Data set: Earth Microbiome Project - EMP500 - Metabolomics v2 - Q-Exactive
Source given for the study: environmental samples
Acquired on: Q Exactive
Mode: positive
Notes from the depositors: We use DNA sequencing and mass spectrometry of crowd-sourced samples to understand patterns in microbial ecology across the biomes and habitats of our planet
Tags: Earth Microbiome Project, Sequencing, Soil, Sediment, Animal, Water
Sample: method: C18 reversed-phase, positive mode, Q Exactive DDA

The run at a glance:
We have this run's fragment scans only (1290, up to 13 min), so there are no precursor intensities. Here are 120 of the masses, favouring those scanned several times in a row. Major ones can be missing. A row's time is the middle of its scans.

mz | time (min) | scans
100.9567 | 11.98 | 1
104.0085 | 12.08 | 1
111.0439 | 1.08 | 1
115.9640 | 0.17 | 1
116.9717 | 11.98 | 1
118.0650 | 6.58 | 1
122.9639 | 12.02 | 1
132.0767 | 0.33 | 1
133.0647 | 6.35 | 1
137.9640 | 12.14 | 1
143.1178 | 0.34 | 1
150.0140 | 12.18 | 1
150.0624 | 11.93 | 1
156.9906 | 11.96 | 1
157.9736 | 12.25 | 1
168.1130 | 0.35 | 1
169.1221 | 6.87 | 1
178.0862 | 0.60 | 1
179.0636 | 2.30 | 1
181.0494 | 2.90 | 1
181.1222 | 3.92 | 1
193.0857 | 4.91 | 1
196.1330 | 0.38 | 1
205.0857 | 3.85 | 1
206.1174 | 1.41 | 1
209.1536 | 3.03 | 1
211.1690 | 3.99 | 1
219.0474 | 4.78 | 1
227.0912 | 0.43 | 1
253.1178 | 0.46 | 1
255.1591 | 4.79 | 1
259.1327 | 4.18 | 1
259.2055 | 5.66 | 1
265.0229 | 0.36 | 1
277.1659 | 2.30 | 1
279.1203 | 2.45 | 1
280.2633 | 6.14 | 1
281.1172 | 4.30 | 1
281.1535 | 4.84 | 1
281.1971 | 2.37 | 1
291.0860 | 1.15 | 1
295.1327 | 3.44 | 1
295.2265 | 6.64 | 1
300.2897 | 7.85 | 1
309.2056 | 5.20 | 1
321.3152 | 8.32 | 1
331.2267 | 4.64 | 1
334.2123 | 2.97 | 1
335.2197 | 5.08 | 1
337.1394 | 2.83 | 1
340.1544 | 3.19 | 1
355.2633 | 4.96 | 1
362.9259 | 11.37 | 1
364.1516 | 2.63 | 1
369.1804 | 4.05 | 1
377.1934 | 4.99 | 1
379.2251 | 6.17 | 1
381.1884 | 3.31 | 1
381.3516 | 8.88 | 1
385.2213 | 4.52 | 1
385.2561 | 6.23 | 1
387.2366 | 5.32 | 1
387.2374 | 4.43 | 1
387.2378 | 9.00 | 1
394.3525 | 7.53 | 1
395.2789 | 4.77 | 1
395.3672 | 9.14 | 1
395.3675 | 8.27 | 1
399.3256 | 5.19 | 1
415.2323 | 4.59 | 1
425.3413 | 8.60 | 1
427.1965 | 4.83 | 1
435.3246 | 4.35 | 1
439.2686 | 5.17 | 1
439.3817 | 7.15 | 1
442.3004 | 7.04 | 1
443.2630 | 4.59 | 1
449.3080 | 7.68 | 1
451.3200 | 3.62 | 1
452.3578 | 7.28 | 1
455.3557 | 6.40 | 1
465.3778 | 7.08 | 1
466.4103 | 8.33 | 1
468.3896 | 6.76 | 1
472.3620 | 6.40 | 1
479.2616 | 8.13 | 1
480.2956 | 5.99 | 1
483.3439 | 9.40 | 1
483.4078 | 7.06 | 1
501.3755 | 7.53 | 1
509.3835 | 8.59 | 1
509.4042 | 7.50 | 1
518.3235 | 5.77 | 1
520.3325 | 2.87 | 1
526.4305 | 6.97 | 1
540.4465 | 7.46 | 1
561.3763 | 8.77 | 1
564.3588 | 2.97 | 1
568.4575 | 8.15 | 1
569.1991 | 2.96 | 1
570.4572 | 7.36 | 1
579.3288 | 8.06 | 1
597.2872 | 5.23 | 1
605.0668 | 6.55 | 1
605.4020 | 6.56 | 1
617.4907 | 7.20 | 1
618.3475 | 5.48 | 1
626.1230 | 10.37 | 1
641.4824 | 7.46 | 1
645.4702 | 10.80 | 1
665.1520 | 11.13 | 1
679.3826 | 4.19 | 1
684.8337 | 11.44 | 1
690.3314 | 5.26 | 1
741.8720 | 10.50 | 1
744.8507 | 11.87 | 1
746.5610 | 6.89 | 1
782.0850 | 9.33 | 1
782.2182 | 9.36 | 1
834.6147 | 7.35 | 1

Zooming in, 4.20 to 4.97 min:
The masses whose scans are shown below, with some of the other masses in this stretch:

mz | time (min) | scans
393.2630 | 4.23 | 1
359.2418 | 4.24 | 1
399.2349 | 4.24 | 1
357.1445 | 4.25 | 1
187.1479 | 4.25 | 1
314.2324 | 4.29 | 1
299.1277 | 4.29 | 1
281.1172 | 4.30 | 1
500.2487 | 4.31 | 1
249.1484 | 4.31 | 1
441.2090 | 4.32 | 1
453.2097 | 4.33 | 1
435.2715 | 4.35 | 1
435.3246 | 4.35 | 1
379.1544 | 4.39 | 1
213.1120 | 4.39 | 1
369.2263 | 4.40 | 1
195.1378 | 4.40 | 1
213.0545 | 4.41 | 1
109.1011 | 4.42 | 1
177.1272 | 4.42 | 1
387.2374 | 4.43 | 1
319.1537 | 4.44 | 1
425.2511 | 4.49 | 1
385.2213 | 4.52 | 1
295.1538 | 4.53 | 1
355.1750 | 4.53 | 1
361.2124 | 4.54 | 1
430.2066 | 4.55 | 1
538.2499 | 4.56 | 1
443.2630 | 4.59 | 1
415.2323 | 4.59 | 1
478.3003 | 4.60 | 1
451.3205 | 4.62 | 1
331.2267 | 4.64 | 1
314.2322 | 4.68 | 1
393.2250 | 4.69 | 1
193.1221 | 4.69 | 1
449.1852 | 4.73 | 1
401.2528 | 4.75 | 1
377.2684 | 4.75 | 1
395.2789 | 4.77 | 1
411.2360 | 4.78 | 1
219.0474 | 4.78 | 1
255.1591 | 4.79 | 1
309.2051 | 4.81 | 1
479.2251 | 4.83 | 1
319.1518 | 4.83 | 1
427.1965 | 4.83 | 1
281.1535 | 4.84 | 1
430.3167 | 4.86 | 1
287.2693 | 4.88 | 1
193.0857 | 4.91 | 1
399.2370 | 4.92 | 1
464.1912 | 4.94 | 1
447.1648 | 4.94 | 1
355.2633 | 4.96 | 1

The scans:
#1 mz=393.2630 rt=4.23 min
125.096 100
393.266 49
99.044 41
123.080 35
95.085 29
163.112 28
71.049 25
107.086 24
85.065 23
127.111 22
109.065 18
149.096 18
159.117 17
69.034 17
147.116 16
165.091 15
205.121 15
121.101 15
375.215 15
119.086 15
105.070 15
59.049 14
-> Small ions: 163.112 C11H15O+, 125.096 C8H13O+, 123.080 C8H11O+, 99.044 C5H7O2+, 95.085 C7H11+.

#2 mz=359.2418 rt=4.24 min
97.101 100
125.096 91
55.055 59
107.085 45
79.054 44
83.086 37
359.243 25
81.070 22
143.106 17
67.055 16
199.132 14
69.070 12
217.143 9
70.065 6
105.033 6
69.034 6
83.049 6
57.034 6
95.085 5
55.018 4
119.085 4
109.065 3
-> The ion is C19H35O6+. This ion alone may not settle the call. (p = 0.92)

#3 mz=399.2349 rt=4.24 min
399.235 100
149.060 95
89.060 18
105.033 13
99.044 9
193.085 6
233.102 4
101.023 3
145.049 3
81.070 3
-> Likely formula C19H36O7 ([M+Na]+, ion C19H36NaO7+). A better scan would help confirm this. (p = 0.73)

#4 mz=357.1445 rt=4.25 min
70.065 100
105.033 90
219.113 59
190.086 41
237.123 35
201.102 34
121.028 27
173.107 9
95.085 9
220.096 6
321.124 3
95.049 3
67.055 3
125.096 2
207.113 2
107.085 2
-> Assigned product ions: 219.113 C12H15N2O2+, 190.086 C11H12NO2+, 105.033 C7H5O+, 70.065 C4H8N+. Formula only (level 4): C19H20N2O5, [M+H]+.

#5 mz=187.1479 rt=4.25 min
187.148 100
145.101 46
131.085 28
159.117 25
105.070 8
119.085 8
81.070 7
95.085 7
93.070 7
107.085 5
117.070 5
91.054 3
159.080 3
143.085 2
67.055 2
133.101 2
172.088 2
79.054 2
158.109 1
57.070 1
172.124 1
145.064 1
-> Fragments: 159.117 C12H15+, 145.101 C11H13+, 131.085 C10H11+, 105.070 C8H9+. The ion is C14H19+. (p = 1.00)

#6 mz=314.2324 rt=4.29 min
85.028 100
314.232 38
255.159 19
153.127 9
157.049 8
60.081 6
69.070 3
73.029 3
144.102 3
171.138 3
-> [M]+ of CAR 10:1, C17H32NO4; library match, given at the level the spectrum supports. Class: acylcarnitine.

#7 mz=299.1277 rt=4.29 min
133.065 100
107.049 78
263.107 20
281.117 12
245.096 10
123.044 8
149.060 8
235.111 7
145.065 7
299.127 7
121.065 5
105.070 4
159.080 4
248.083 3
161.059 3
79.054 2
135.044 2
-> Putatively Enterolactone (C18H18O4, [M+H]+): O=C1OCC(Cc2cccc(O)c2)C1Cc1cccc(O)c1. Class: Lignans, neolignans and related compounds / Furanoid lignans.

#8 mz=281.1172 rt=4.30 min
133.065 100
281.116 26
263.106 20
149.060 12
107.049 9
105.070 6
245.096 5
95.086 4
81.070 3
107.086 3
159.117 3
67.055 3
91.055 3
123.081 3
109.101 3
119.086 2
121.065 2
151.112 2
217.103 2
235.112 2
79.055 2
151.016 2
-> Elutes with scan 7, and together they fit one molecule, C18H18O4, as [M+H]+ there and [M+H-H2O]+ here. So this ion is probably C18H17O3+.

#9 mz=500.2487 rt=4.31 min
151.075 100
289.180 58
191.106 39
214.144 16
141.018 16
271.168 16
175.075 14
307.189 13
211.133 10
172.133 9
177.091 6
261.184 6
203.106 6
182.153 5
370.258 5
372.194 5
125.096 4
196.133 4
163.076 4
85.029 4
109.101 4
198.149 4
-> Likely formula C24H34O10 ([M+NH4]+, ion C24H38NO10+). (p = 0.95)

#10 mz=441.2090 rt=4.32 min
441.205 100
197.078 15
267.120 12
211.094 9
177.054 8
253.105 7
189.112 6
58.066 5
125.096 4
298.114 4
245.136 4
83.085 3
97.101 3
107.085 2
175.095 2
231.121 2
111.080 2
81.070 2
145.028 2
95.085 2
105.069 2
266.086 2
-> Small ions: 125.096 C8H13O+, 111.080 C7H11O+, 97.101 C7H13+, 83.085 C6H11+, 81.070 C6H9+.

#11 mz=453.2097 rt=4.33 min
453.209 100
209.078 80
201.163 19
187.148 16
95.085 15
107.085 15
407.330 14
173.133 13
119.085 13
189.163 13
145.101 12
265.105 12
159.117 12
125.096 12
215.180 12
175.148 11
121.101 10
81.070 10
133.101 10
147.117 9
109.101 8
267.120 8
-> Peaks explained: 209.078 C9H14NaO4+, 201.163 C15H21+, 187.148 C14H19+. Ion formula probably C21H34NaO9+. (p = 0.54)

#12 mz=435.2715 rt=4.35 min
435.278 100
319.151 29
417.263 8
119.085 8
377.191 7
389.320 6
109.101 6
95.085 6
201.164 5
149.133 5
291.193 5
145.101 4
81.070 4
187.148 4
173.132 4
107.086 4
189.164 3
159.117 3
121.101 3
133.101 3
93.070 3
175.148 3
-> Small ions: 149.133 C11H17+, 145.101 C11H13+, 119.085 C9H11+, 109.101 C8H13+, 95.085 C7H11+. Candidate ion formulas, none certain: C23H40NaO6+ 0.62. The first would be C23H40O6 as [M+Na]+.

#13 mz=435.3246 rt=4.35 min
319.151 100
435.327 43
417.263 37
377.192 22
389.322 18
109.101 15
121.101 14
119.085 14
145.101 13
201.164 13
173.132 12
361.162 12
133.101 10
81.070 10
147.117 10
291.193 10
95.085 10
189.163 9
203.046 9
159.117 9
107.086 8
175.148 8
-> Ion formula probably C30H43O2+. A better scan would help confirm this.

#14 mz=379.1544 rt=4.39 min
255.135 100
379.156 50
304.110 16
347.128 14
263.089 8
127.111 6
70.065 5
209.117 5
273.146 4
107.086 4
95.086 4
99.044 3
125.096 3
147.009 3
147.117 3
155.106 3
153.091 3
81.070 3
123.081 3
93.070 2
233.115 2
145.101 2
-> Neutral losses: CH4O to 347.128. Small ions: 127.111 C8H15O+, 70.065 C4H8N+.

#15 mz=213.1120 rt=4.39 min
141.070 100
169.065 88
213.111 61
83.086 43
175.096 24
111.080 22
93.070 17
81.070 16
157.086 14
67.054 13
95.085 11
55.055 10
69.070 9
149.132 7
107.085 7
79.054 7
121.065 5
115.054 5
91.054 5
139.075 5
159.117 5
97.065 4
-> Neutral losses: C5H8O4 to 81.070, C6H10O4 to 67.054. Ion formula probably C11H17O4+. (p = 0.84).
Possible structures for C11H16O4 [M+H]+ (probability):
  8-oxo-8-prop-2-ynoxyoctanoic acid, C#CCOC(=O)CCCCCCC(=O)O 0.24
  not listed 0.76

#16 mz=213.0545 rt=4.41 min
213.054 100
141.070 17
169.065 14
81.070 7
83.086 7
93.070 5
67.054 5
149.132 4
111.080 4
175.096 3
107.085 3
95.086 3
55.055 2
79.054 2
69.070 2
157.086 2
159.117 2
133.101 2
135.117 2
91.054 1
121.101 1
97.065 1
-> Neutral losses: CO2 to 169.065. Ion formula probably C13H9O3+. This ion alone may not settle the call.

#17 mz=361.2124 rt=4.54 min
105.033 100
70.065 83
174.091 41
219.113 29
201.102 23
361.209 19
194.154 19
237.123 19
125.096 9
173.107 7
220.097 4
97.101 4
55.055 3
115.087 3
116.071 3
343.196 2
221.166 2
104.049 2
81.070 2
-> Ion formula probably C20H29N2O4+. (p = 0.55)

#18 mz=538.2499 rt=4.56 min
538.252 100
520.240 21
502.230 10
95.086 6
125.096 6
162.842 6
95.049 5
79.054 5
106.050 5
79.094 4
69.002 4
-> Neutral losses: H2O to 520.240. Small ions: 125.096 C8H13O+, 106.050 C3H8NO3+, 95.086 C7H11+, 95.049 C6H7O+, 79.054 C6H7+.

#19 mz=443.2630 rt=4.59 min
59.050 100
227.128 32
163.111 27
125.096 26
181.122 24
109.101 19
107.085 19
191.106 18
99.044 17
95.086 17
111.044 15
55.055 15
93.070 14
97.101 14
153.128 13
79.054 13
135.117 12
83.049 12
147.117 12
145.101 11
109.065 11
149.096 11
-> Ion formula probably C23H39O8+. This ion alone may not settle the call. (p = 0.83)

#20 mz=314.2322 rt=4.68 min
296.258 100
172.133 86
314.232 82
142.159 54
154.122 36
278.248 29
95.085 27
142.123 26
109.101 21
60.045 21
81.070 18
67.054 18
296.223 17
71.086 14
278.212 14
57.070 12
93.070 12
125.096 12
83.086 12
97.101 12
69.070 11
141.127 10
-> Neutral losses: H2O to 296.223. Ion formula probably C17H32NO4+. (p = 0.80)

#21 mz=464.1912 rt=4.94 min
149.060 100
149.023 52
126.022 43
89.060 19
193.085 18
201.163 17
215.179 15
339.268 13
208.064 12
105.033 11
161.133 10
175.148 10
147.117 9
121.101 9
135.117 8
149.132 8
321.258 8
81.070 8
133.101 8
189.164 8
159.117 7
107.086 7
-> Likely formula C23H26O9 ([M+NH4]+, ion C23H30NO9+). A better scan would help confirm this. (p = 0.72)

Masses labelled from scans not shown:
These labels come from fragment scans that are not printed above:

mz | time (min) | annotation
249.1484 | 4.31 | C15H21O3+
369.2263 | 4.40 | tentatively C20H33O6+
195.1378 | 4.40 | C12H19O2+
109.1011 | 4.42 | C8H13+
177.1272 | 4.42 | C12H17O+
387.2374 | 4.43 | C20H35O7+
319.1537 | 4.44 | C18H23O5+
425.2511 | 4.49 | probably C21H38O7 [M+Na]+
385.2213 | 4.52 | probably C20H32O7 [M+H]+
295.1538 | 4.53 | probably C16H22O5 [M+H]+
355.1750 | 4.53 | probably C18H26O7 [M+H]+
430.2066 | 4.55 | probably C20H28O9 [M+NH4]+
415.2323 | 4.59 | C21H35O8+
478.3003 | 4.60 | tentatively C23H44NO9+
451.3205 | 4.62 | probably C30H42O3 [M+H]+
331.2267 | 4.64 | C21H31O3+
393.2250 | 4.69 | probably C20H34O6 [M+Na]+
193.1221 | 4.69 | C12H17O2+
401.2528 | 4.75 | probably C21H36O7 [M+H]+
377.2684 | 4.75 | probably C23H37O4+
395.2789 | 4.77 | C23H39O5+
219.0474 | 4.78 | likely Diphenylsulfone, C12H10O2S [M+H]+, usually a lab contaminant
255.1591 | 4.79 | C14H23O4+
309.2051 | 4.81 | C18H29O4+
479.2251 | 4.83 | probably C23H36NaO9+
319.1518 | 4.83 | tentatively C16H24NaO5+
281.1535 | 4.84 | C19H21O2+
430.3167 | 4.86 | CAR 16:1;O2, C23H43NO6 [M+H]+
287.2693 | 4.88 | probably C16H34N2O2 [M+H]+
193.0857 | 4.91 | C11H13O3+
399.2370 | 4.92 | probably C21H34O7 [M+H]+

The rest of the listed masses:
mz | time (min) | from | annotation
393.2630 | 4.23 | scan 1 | unknown
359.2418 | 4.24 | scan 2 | probably C19H35O6+
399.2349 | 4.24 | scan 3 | probably C19H36O7 [M+Na]+
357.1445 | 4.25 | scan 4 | probably C19H20N2O5 [M+H]+
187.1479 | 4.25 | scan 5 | C14H19+
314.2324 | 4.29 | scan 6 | putatively CAR 10:1, C17H32NO4 [M]+
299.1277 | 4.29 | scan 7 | putatively Enterolactone, C18H18O4 [M+H]+
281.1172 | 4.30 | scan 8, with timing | probably [M+H-H2O]+ of the molecule that gives 299.1277 (putatively Enterolactone)
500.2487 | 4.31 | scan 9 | probably C24H34O10 [M+NH4]+
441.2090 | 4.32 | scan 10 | unknown
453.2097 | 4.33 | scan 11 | tentatively C21H34NaO9+
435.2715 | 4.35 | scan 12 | unknown
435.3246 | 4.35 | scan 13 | tentatively C30H43O2+
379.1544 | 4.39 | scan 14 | unknown
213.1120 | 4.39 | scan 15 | tentatively C11H17O4+
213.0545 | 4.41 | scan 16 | tentatively C13H9O3+
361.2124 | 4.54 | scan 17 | tentatively C20H29N2O4+
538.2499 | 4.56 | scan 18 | unknown
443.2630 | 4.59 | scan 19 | tentatively C23H39O8+
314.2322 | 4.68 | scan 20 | tentatively C17H32NO4+
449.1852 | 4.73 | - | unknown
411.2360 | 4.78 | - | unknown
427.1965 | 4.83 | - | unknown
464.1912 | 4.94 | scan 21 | probably C23H26O9 [M+NH4]+
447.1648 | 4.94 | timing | probably [M+H]+ of the molecule that gives 464.1912 (C23H26O9)
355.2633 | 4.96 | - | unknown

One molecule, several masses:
- At 4.29 min, 2 masses probably come from one molecule, putatively Enterolactone (C18H18O4): 299.1277 [M+H]+ and 281.1172 [M+H-H2O]+.
- At 4.94 min, 2 masses probably come from one molecule, C23H26O9: 464.1912 [M+NH4]+ and 447.1648 [M+H]+.